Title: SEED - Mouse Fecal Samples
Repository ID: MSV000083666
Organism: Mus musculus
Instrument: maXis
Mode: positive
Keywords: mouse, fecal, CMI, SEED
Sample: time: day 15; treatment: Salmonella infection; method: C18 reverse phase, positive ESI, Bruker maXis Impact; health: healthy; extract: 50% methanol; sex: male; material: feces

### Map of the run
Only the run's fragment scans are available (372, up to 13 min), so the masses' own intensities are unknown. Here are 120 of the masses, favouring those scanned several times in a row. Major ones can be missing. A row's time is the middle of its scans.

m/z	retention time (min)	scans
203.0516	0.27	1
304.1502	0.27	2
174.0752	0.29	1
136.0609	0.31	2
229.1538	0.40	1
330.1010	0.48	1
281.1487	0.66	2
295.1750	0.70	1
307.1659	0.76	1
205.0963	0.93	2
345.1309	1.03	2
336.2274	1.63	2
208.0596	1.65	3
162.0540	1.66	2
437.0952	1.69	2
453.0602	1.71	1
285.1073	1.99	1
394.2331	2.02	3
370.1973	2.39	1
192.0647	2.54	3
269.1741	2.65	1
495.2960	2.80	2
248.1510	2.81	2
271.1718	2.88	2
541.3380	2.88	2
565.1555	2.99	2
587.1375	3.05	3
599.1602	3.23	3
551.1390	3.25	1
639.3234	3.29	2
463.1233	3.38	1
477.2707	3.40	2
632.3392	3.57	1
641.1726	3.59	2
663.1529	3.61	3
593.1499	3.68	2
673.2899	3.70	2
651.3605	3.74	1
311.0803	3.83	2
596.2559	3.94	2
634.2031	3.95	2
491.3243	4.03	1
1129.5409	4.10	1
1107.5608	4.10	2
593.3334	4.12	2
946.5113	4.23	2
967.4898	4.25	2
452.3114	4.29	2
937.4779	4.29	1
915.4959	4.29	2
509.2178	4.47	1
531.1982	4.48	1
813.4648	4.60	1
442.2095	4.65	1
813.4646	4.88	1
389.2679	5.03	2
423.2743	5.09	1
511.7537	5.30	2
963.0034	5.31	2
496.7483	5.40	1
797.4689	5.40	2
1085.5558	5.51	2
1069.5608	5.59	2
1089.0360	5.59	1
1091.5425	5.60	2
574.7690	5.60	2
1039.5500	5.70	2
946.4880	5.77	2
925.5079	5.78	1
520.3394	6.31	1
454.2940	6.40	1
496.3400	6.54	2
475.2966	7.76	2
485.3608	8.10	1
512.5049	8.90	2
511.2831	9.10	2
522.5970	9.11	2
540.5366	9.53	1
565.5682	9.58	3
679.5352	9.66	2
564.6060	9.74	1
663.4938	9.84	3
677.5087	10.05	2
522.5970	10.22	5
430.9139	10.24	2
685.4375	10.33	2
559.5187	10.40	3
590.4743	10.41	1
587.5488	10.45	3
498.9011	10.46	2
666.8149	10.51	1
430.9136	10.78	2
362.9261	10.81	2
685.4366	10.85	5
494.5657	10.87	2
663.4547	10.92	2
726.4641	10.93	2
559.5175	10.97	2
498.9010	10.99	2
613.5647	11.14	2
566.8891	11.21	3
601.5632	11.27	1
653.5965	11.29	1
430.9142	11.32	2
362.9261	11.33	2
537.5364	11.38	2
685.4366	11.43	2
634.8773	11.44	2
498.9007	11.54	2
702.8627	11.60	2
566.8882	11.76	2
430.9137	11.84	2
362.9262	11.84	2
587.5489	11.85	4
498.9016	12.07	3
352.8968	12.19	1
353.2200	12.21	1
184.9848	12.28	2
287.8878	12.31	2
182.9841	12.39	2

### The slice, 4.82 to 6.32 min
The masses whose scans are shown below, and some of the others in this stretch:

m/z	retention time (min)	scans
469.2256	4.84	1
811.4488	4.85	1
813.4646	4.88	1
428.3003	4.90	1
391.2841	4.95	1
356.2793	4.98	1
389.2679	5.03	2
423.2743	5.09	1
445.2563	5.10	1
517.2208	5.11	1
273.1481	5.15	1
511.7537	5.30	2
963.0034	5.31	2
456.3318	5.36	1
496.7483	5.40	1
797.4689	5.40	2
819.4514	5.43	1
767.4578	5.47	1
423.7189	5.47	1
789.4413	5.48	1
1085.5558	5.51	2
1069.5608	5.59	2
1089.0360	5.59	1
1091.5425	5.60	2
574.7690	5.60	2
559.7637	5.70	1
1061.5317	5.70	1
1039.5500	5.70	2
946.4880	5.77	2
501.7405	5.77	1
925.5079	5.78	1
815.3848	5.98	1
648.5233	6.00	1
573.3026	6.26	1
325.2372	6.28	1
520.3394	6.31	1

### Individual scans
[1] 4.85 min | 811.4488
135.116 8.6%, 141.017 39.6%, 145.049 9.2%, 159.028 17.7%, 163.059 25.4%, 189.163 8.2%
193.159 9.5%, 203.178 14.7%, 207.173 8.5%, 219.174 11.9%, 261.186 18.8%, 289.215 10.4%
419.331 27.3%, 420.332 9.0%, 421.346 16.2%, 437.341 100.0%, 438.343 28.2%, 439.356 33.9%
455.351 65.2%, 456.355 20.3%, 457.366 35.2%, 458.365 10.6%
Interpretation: C42H67O15+; most likely C42H66O15 as [M+H]+. No structure assigned.
Peak assignments:
135.116 C10H15+
141.017 C6H5O4+
145.049 C6H9O4+
159.028 C6H7O5+
163.059 C6H11O5+
189.163 C14H21+
193.159 C13H21O+
203.178 C15H23+
207.173 C14H23O+
219.174 C15H23O+
289.215 C19H29O2+
421.346 C30H45O+
439.356 C30H47O2+
455.351 C30H47O3+
457.366 C30H49O3+
Structure candidates for C42H66O15 [M+H]+, most likely first:
Azukisaponin III, CC1(C(=O)O)CCC2(C)CCC3(C)C(=CCC4C5(C)CCC(OC6OC(C(=O)O)C(O)C(O)C6OC6OC(CO)C(O)C(O)C6O)C(C)(CO)C5CCC43C)C2C1: 8%
Spinasaponin B, CC1(C)CCC2(C(=O)O)CCC3(C)C(=CCC4C5(C)CCC(OC6OC(C(=O)O)C(O)C(OC7OC(CO)C(O)C(O)C7O)C6O)C(C)(CO)C5CCC43C)C2C1: 5%
CC1(C)CCC2(C(=O)O)CCC3(C)C(=CCC4C5(C)CCC(OC6OC(C(=O)O)C(O)C(O)C6OC6OC(CO)C(O)C(O)C6O)C(C)(CO)C5CCC43C)C2C1: 3%
other: 84%

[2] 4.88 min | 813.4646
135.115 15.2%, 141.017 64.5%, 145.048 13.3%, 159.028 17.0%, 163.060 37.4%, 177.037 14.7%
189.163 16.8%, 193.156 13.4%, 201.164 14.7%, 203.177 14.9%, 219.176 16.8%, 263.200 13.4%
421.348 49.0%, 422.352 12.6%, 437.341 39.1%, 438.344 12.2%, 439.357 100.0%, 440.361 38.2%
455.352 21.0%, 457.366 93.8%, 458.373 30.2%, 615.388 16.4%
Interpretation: [M+H]+ of C42H68O15; a weak lead is Kudzusaponin SA1, CC1(C)CC2C3=CCC4C5(C)CCC(OC6OC(C(=O)O)C(O)C(O)C6OC6OC(CO)C(O)C(O)C6O)C(C)(CO)C5CCC4(C)C3(C)CCC2(C)C(O)C1O or something close to it.
Peak assignments:
135.115 C10H15+
141.017 C6H5O4+
145.048 C6H9O4+
159.028 C6H7O5+
177.037 C6H9O6+
189.163 C14H21+
193.156 C13H21O+
201.164 C15H21+
203.177 C15H23+
263.200 C17H27O2+
421.348 C23H49O6+
439.357 C30H47O2+
455.352 C30H47O3+
457.366 C30H49O3+
Structure candidates for C42H68O15 [M+H]+, most likely first:
Kudzusaponin SA1, CC1(C)CC2C3=CCC4C5(C)CCC(OC6OC(C(=O)O)C(O)C(O)C6OC6OC(CO)C(O)C(O)C6O)C(C)(CO)C5CCC4(C)C3(C)CCC2(C)C(O)C1O: 35%
CC1(CO)CCC2(CO)C(O)CC3(C)C(=CCC4C5(C)CCC(OC6OC(C(=O)O)C(O)C(OC7OC(CO)C(O)C(O)C7O)C6O)C(C)(C)C5CCC43C)C2C1: 4%
CC1(CO)CC(O)C2(C)CCC3(C)C(=CCC4C5(C)CCC(OC6OC(C(=O)O)C(O)C(O)C6OC6OC(CO)C(O)C(O)C6O)C(C)(CO)C5CCC43C)C2C1: 4%
other: 57%

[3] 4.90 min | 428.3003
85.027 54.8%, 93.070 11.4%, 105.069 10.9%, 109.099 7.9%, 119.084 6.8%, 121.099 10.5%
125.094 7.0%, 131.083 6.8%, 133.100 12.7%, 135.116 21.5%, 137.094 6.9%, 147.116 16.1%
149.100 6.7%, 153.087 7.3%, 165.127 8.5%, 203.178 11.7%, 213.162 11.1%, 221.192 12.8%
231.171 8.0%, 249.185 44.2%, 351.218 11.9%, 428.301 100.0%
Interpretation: Composition C23H42NO6+; not identified further. Likely class: Fatty Acyls.
Peak assignments:
85.027 C4H5O2+
93.070 C7H9+
105.069 C8H9+
119.084 C9H11+
121.099 C9H13+
133.100 C10H13+
135.116 C10H15+
147.116 C11H15+
165.127 C11H17O+
203.178 C15H23+
213.162 C16H21+
231.171 C16H23O+
249.185 C16H25O2+ (loss of C7H17NO4)
428.301 precursor

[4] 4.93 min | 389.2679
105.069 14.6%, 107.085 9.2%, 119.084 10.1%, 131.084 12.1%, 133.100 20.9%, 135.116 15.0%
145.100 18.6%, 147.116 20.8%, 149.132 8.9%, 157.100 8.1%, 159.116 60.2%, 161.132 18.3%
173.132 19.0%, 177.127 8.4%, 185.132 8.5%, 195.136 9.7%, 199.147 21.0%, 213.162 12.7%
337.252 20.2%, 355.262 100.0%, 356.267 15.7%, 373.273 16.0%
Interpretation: Composition C24H37O4+; not identified further. Likely class: Steroids and steroid derivatives.
Peak assignments:
105.069 C8H9+
107.085 C8H11+
119.084 C9H11+
131.084 C10H11+
133.100 C10H13+
135.116 C10H15+
145.100 C11H13+
147.116 C11H15+
149.132 C11H17+
157.100 C12H13+
159.116 C12H15+
161.132 C12H17+
173.132 C13H17+
177.127 C12H17O+
185.132 C14H17+
195.136 C12H19O2+ (loss of C12H18O2)
199.147 C15H19+ (loss of C9H18O4)
213.162 C16H21+ (loss of C8H16O4)

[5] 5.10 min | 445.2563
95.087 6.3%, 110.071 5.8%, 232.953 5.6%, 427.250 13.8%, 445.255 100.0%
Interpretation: Ion formula probably C24H38NaO6+. A better scan would help confirm this.

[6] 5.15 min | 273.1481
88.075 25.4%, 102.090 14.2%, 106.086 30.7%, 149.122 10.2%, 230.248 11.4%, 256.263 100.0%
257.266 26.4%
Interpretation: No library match. Formula: undetermined. Fragments with one fitting formula: 106.086 C4H12NO2+, 88.075 C4H10NO+.

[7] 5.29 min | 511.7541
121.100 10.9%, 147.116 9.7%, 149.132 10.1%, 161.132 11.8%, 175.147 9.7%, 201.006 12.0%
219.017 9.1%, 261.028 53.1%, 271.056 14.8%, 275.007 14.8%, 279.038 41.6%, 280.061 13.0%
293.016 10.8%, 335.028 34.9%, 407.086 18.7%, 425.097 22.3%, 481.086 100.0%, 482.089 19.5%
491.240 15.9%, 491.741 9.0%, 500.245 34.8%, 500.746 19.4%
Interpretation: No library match. Formula: undetermined. Fragments with one fitting formula: 161.132 C12H17+, 149.132 C11H17+, 147.116 C11H15+.

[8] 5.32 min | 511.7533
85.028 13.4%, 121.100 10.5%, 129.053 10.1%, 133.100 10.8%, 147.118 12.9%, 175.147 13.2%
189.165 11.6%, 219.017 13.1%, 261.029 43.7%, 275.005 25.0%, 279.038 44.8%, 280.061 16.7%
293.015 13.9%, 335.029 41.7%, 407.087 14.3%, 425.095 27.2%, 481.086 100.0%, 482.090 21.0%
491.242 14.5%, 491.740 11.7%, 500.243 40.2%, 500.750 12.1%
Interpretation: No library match. Formula: undetermined. Fragments with one fitting formula: 133.100 C10H13+, 85.028 C4H5O2+.

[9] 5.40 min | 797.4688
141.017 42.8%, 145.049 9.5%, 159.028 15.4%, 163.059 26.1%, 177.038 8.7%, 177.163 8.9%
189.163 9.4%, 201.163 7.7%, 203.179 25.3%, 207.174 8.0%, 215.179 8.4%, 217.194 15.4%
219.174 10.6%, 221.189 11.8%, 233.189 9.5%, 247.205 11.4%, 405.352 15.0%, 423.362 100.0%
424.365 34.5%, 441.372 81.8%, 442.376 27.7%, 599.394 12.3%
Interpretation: [M+H]+ of C42H68O14; a weak lead is Soyasaponin III, CC1(C)CC(O)C2(C)CCC3(C)C(=CCC4C5(C)CCC(OC6OC(C(=O)O)C(O)C(O)C6OC6OC(CO)C(O)C(O)C6O)C(C)(CO)C5CCC43C)C2C1 or something close to it. Likely class: Prenol lipids.
Peak assignments:
141.017 C6H5O4+
145.049 C6H9O4+
159.028 C6H7O5+
163.059 C6H11O5+
177.038 C6H9O6+
177.163 C13H21+
189.163 C14H21+
201.163 C15H21+
203.179 C15H23+
207.174 C14H23O+
215.179 C16H23+
217.194 C16H25+
219.174 C15H23O+
221.189 C15H25O+
233.189 C16H25O+
247.205 C17H27O+
423.362 C30H47O+
441.372 C30H49O2+

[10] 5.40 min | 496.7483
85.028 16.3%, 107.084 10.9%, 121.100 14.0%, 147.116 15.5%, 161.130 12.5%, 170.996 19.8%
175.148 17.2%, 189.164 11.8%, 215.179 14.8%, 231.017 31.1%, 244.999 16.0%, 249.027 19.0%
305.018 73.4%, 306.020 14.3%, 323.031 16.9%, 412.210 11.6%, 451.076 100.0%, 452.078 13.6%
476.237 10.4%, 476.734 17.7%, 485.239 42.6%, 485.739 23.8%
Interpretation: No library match. Formula: undetermined. Fragments with one fitting formula: 147.116 C11H15+, 107.084 C8H11+, 85.028 C4H5O2+.

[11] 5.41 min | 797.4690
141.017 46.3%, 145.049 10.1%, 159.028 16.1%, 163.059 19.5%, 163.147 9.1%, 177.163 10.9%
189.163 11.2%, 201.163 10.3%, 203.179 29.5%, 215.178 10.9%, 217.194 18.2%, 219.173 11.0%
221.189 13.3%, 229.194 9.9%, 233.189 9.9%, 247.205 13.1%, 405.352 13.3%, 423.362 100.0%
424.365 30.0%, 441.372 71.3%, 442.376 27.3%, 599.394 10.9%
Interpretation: [M+H]+ of C42H68O14; a weak lead is Soyasaponin III, CC1(C)CC(O)C2(C)CCC3(C)C(=CCC4C5(C)CCC(OC6OC(C(=O)O)C(O)C(O)C6OC6OC(CO)C(O)C(O)C6O)C(C)(CO)C5CCC43C)C2C1 or something close to it. Likely class: Prenol lipids.
Peak assignments:
141.017 C6H5O4+
145.049 C6H9O4+
159.028 C6H7O5+
163.059 C6H11O5+
163.147 C12H19+
177.163 C13H21+
189.163 C14H21+
201.163 C15H21+
203.179 C15H23+
215.178 C16H23+
217.194 C16H25+
219.173 C15H23O+
221.189 C15H25O+
229.194 C17H25+
233.189 C16H25O+
247.205 C17H27O+
423.362 C30H47O+
441.372 C30H49O2+

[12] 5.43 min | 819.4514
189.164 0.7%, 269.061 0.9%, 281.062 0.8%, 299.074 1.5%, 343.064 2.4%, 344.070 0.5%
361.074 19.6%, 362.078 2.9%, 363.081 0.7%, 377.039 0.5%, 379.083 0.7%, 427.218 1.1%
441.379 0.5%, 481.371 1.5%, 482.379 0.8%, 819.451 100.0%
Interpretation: Elutes with scan 9, and together they fit one molecule, C42H68O14, as [M+H]+ there and [M+Na]+ here. [M+Na]+ of C42H68O14; a weak lead is Soyasaponin III, CC1(C)CC(O)C2(C)CCC3(C)C(=CCC4C5(C)CCC(OC6OC(C(=O)O)C(O)C(O)C6OC6OC(CO)C(O)C(O)C6O)C(C)(CO)C5CCC43C)C2C1 or something close to it. Likely class: Prenol lipids.
Peak assignments:
269.061 C10H14NaO7+
481.371 C25H53O8+
819.451 precursor

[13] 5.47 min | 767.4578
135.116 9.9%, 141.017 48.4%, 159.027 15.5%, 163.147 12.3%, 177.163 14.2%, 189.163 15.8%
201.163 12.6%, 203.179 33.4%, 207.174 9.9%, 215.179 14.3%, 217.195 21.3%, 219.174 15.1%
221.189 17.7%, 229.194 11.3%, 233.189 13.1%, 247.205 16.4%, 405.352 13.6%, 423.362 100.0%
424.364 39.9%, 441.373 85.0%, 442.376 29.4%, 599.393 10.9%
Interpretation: [M+H]+ of C41H66O13; probably Soyasaponin IV, CC1(C)CC(O)C2(C)CCC3(C)C(=CCC4C5(C)CCC(OC6OC(C(=O)O)C(O)C(O)C6OC6OCC(O)C(O)C6O)C(C)(CO)C5CCC43C)C2C1 or a near isomer.
Peak assignments:
135.116 C10H15+
141.017 C6H5O4+
159.027 C6H7O5+
163.147 C12H19+
177.163 C13H21+
189.163 C14H21+
201.163 C15H21+
203.179 C15H23+
207.174 C14H23O+
215.179 C16H23+
217.195 C16H25+
219.174 C15H23O+
221.189 C15H25O+
229.194 C17H25+
233.189 C16H25O+
247.205 C17H27O+
405.352 C23H49O5+
423.362 C30H47O+
441.373 C30H49O2+
Structure candidates for C41H66O13 [M+H]+, most likely first:
Soyasaponin IV, CC1(C)CC(O)C2(C)CCC3(C)C(=CCC4C5(C)CCC(OC6OC(C(=O)O)C(O)C(O)C6OC6OCC(O)C(O)C6O)C(C)(CO)C5CCC43C)C2C1: 31%
CC1(C)CC(O)C2(C)CCC3(C)C(=CCC4C5(C)CCC(OC6OC(C(=O)O)C(O)C(O)C6OC6OC(CO)C(O)C6O)C(C)(CO)C5CCC43C)C2C1: 5%
other: 64%

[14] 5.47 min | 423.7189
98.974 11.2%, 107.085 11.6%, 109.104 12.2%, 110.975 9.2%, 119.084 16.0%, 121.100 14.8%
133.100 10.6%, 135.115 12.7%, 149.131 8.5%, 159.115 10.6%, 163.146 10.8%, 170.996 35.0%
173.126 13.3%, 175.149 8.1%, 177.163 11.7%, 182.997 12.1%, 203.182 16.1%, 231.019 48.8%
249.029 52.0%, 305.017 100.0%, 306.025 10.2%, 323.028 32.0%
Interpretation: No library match. Formula: undetermined. Fragments with one fitting formula: 149.131 C11H17+, 133.100 C10H13+, 121.100 C9H13+, 107.085 C8H11+.

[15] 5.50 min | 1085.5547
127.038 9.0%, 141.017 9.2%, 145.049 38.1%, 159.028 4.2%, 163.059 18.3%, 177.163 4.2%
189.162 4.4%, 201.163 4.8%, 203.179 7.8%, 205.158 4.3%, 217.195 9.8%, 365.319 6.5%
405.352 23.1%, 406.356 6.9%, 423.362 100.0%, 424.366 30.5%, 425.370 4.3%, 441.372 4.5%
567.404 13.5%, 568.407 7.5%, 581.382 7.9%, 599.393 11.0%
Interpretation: [M+H]+ of C54H84O22; probably CC1=C(O)C(=O)CC(OC2CC(C)(C)CC3C4=CCC5C6(C)CCC(OC7OC(C(=O)O)C(O)C(O)C7OC7OC(CO)C(O)C(O)C7OC7OC(CO)C(O)C(O)C7O)C(C)(CO)C6CCC5(C)C4(C)CCC23C)O1 or a near isomer. Likely class: Prenol lipids.
Peak assignments:
127.038 C6H7O3+
141.017 C6H5O4+
145.049 C6H9O4+
159.028 C6H7O5+
163.059 C6H11O5+
177.163 C13H21+
189.162 C14H21+
201.163 C15H21+
203.179 C15H23+
205.158 C14H21O+
217.195 C16H25+
365.319 C27H41+
423.362 C30H47O+
441.372 C30H49O2+

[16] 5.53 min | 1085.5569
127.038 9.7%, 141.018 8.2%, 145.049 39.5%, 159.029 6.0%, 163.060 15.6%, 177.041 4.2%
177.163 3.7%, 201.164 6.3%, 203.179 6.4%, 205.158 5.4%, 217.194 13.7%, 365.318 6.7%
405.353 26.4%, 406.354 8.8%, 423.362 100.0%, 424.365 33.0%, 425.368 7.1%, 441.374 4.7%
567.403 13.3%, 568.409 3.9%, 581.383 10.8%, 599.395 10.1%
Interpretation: [M+H]+ of C54H84O22; a weak lead is CC1=C(O)C(=O)CC(OC2CC(C)(C)CC3C4=CCC5C6(C)CCC(OC7OC(C(=O)O)C(O)C(O)C7OC7OC(CO)C(O)C(O)C7OC7OC(CO)C(O)C(O)C7O)C(C)(CO)C6CCC5(C)C4(C)CCC23C)O1 or something close to it. Likely class: Prenol lipids.
Peak assignments:
127.038 C6H7O3+
141.018 C6H5O4+
145.049 C6H9O4+
159.029 C6H7O5+
163.060 C6H11O5+
201.164 C15H21+
203.179 C15H23+
205.158 C14H21O+
217.194 C16H25+
365.318 C27H41+
405.353 C23H49O5+
423.362 C30H47O+

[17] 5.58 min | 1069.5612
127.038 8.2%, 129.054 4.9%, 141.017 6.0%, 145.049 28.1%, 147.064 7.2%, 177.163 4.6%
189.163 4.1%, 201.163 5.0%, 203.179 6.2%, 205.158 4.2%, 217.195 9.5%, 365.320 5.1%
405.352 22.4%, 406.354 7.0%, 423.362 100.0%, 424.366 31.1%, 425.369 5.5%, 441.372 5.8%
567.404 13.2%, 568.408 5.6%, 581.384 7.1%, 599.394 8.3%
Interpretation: [M+H]+ of C54H84O21; probably Soyasaponin bg, CC1=C(O)C(=O)CC(OC2CC(C)(C)CC3C4=CCC5C6(C)CCC(OC7OC(C(=O)O)C(O)C(O)C7OC7OC(CO)C(O)C(O)C7OC7OC(C)C(O)C(O)C7O)C(C)(CO)C6CCC5(C)C4(C)CCC23C)O1 or a near isomer.
Peak assignments:
127.038 C6H7O3+
129.054 C6H9O3+
141.017 C6H5O4+
145.049 C6H9O4+
147.064 C6H11O4+
177.163 C13H21+
189.163 C14H21+
201.163 C15H21+
203.179 C15H23+
205.158 C14H21O+
217.195 C16H25+
365.320 C27H41+
423.362 C30H47O+
441.372 C30H49O2+

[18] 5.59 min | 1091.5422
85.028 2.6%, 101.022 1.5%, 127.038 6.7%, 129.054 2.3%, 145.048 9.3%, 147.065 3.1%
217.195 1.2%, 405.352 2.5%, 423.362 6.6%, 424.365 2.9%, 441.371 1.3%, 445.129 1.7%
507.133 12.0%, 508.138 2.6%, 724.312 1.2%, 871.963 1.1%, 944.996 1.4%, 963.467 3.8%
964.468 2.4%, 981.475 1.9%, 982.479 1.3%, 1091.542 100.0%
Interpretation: Comes out with scan 17, and together they fit one molecule, C54H84O21, as [M+H]+ there and [M+Na]+ here. [M+Na]+ of C54H84O21; probably Soyasaponin bg, CC1=C(O)C(=O)CC(OC2CC(C)(C)CC3C4=CCC5C6(C)CCC(OC7OC(C(=O)O)C(O)C(O)C7OC7OC(CO)C(O)C(O)C7OC7OC(C)C(O)C(O)C7O)C(C)(CO)C6CCC5(C)C4(C)CCC23C)O1 or a near isomer.
Peak assignments:
85.028 C4H5O2+
101.022 C4H5O3+
127.038 C6H7O3+
129.054 C6H9O3+
145.048 C6H9O4+
147.065 C6H11O4+
217.195 C16H25+
423.362 C30H47O+
1091.542 precursor
Structure candidates for C54H84O21 [M+Na]+, most likely first:
Soyasaponin bg, CC1=C(O)C(=O)CC(OC2CC(C)(C)CC3C4=CCC5C6(C)CCC(OC7OC(C(=O)O)C(O)C(O)C7OC7OC(CO)C(O)C(O)C7OC7OC(C)C(O)C(O)C7O)C(C)(CO)C6CCC5(C)C4(C)CCC23C)O1: 48%
other: 52%

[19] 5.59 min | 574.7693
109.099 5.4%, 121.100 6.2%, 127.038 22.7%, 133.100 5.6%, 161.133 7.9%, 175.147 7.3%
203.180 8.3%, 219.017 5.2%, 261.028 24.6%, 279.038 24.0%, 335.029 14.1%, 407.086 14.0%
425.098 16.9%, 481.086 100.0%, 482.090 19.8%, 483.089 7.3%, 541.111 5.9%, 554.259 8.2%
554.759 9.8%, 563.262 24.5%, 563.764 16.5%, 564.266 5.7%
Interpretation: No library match. Formula: undetermined. Fragments with one fitting formula: 161.133 C12H17+, 133.100 C10H13+.

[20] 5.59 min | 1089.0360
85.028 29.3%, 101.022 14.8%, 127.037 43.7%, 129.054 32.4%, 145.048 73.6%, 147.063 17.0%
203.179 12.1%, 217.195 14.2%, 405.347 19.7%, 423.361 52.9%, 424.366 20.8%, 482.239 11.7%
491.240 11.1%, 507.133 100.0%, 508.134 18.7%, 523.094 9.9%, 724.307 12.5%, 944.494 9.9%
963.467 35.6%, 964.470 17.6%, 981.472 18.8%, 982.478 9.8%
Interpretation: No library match. Formula: undetermined. Fragments with one fitting formula: 101.022 C4H5O3+, 85.028 C4H5O2+.

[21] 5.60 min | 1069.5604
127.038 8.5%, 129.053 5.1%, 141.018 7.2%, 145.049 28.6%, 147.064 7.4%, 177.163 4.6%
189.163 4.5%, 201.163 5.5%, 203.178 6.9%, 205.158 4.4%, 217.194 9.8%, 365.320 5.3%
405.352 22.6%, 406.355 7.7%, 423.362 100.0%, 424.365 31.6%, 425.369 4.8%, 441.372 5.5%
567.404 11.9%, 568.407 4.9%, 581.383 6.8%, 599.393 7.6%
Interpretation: [M+H]+ of C54H84O21; probably Soyasaponin bg, CC1=C(O)C(=O)CC(OC2CC(C)(C)CC3C4=CCC5C6(C)CCC(OC7OC(C(=O)O)C(O)C(O)C7OC7OC(CO)C(O)C(O)C7OC7OC(C)C(O)C(O)C7O)C(C)(CO)C6CCC5(C)C4(C)CCC23C)O1 or a near isomer.
Peak assignments:
127.038 C6H7O3+
129.053 C6H9O3+
141.018 C6H5O4+
145.049 C6H9O4+
147.064 C6H11O4+
177.163 C13H21+
189.163 C14H21+
201.163 C15H21+
203.178 C15H23+
205.158 C14H21O+
217.194 C16H25+
365.320 C27H41+
423.362 C30H47O+
441.372 C30H49O2+

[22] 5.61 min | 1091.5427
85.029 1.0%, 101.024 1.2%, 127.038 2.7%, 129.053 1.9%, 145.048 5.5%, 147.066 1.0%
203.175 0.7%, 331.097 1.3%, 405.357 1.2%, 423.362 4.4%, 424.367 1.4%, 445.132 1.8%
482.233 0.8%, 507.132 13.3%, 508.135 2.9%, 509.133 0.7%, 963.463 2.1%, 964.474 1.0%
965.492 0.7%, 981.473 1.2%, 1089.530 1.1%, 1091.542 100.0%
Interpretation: Elutes with scan 17, and the two masses fit one molecule, C54H84O21, as [M+H]+ there and [M+Na]+ here. [M+Na]+ of C54H84O21; probably Soyasaponin bg, CC1=C(O)C(=O)CC(OC2CC(C)(C)CC3C4=CCC5C6(C)CCC(OC7OC(C(=O)O)C(O)C(O)C7OC7OC(CO)C(O)C(O)C7OC7OC(C)C(O)C(O)C7O)C(C)(CO)C6CCC5(C)C4(C)CCC23C)O1 or a near isomer. Likely class: Prenol lipids.
Peak assignments:
101.024 C4H5O3+
127.038 C6H7O3+
129.053 C6H9O3+
145.048 C6H9O4+
405.357 C23H49O5+
423.362 C30H47O+
1091.542 precursor

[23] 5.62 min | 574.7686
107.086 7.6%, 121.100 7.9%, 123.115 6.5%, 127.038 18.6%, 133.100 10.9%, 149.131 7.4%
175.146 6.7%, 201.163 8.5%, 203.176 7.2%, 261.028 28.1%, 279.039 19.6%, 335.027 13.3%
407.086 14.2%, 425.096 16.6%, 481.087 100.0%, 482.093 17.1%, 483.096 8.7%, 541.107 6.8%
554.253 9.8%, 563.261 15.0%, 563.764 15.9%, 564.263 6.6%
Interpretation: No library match. Formula: undetermined. Fragments with one fitting formula: 149.131 C11H17+, 133.100 C10H13+, 107.086 C8H11+.

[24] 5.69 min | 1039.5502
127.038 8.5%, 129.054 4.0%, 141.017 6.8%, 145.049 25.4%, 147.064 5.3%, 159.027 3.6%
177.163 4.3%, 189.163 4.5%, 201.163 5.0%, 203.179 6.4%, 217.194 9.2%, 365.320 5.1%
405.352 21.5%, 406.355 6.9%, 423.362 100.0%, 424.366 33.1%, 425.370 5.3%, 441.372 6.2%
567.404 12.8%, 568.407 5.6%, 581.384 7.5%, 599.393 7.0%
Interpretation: [M+H]+ of C53H82O20; probably 3-Rha(1-2)Ara(1-2)GluA-22-DDMP Soyasaponenol B (NMR), CC1=C(O)C(=O)CC(OC2CC(C)(C)CC3C4=CCC5C6(C)CCC(OC7OC(C(=O)O)C(O)C(O)C7OC7OCC(O)C(O)C7OC7OC(C)C(O)C(O)C7O)C(C)(CO)C6CCC5(C)C4(C)CCC23C)O1 or a near isomer. Likely class: Organooxygen compounds.
Peak assignments:
127.038 C6H7O3+
129.054 C6H9O3+
141.017 C6H5O4+
145.049 C6H9O4+
147.064 C6H11O4+
177.163 C13H21+
189.163 C14H21+
201.163 C15H21+
203.179 C15H23+
217.194 C16H25+
365.320 C27H41+
423.362 C30H47O+
441.372 C30H49O2+

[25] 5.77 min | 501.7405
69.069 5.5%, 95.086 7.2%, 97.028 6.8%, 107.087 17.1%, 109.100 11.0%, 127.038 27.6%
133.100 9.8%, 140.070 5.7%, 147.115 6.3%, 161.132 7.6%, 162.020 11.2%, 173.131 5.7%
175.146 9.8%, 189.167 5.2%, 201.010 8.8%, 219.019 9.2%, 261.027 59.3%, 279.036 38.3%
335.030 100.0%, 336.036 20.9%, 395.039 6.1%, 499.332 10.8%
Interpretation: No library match. Formula: undetermined. Fragments with one fitting formula: 173.131 C13H17+, 161.132 C12H17+, 95.086 C7H11+, 69.069 C5H9+.

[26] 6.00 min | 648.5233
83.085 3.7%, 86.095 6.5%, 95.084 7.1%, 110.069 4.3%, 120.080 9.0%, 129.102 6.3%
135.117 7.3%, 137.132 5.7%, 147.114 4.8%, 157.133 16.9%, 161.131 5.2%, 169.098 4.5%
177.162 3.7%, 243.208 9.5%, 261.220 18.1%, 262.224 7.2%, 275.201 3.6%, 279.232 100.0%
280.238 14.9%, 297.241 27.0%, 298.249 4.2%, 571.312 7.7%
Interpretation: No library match. Formula: undetermined. Fragments with one fitting formula: 137.132 C10H17+, 135.117 C10H15+, 129.102 C6H13N2O+, 120.080 C8H10N+, 86.095 C5H12N+.

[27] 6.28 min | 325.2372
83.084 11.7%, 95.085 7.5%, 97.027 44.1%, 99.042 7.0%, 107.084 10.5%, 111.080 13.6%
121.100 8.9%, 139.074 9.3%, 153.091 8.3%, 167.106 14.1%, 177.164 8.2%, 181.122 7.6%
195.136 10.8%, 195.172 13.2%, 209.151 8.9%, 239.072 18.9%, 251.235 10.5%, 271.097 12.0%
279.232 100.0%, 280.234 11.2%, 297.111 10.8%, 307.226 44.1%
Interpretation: C19H33O4+; most likely C19H32O4 as [M+H]+. No structure assigned.
Peak assignments:
83.084 C6H11+
95.085 C7H11+
97.027 C5H5O2+
99.042 C5H7O2+
107.084 C8H11+
111.080 C7H11O+
121.100 C9H13+
139.074 C8H11O2+ (loss of C11H22O2)
153.091 C9H13O2+ (loss of C10H20O2)
167.106 C10H15O2+ (loss of C9H18O2)
181.122 C11H17O2+ (loss of C8H16O2)
195.136 C12H19O2+ (loss of C7H14O2)
195.172 C13H23O+ (loss of C6H10O3)
209.151 C13H21O2+ (loss of C6H12O2)
251.235 C17H31O+ (loss of C2H2O3)
279.232 C18H31O2+ (loss of CH2O2)
307.226 C19H31O3+ (loss of H2O)

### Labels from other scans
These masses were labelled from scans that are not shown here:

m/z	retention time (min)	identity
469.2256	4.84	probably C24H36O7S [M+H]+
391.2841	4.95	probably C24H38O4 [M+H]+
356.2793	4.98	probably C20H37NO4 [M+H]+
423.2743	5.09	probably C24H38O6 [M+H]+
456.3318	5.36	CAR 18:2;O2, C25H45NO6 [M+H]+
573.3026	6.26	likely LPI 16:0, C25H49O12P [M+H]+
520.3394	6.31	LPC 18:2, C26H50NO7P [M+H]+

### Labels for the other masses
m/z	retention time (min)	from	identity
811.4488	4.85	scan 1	probably C42H66O15 [M+H]+
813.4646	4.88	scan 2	tentatively Kudzusaponin SA1 or an isomer, C42H68O15 [M+H]+
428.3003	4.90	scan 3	C23H42NO6+
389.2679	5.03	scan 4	C24H37O4+
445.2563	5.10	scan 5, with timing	probably [M+Na]+ of the molecule that gives 423.2743 (C24H38O6)
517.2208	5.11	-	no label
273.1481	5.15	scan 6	no label
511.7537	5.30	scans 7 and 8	no label
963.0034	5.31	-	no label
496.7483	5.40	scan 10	no label
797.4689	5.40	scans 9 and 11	tentatively Soyasaponin III or an isomer, C42H68O14 [M+H]+
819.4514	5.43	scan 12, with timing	probably [M+Na]+ of the molecule that gives 797.4689 (tentatively Soyasaponin III or an isomer)
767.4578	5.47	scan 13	likely Soyasaponin IV or an isomer, C41H66O13 [M+H]+
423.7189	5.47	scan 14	no label
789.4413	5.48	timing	probably [M+Na]+ of the molecule that gives 767.4578 (likely Soyasaponin IV or an isomer)
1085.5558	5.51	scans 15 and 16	likely CC1=C(O)C(=O)CC(OC2CC(C)(C)CC3C4=CCC5C6(C)CCC(OC7OC(C(=O)O)C(O)C(O)C7OC7OC(CO)C(O)C(O)C7OC7OC(CO)C(O)C(O)C7O)C(C)(CO)C6CCC5(C)C4(C)CCC23C)O1 or an isomer, C54H84O22 [M+H]+
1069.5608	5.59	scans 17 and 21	likely Soyasaponin bg or an isomer, C54H84O21 [M+H]+
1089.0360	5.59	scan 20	no label
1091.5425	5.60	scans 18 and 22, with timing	probably [M+Na]+ of the molecule that gives 1069.5608 (likely Soyasaponin bg or an isomer)
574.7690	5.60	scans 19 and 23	no label
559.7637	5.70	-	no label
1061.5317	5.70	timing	probably [M+Na]+ of the molecule that gives 1039.5500 (C53H82O20)
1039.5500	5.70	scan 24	likely 3-Rha(1-2)Ara(1-2)GluA-22-DDMP Soyasaponenol B (NMR) or an isomer, C53H82O20 [M+H]+
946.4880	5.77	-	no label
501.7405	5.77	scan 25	no label
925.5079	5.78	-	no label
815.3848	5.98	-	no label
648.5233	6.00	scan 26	no label
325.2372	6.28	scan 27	probably C19H32O4 [M+H]+

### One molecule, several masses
- At 5.09 min, 2 masses probably come from one molecule, C24H38O6: 423.2743 [M+H]+ and 445.2563 [M+Na]+.
- At 5.40 min, 2 masses probably come from one molecule, tentatively Soyasaponin III or an isomer (C42H68O14): 797.4689 [M+H]+ and 819.4514 [M+Na]+.
- At 5.47 min, 2 masses probably come from one molecule, likely Soyasaponin IV or an isomer (C41H66O13): 767.4578 [M+H]+ and 789.4413 [M+Na]+.
- At 5.59 min, 2 masses probably come from one molecule, likely Soyasaponin bg or an isomer (C54H84O21): 1069.5608 [M+H]+ and 1091.5425 [M+Na]+.
- At 5.70 min, 2 masses probably come from one molecule, likely 3-Rha(1-2)Ara(1-2)GluA-22-DDMP Soyasaponenol B (NMR) or an isomer (C53H82O20): 1039.5500 [M+H]+ and 1061.5317 [M+Na]+.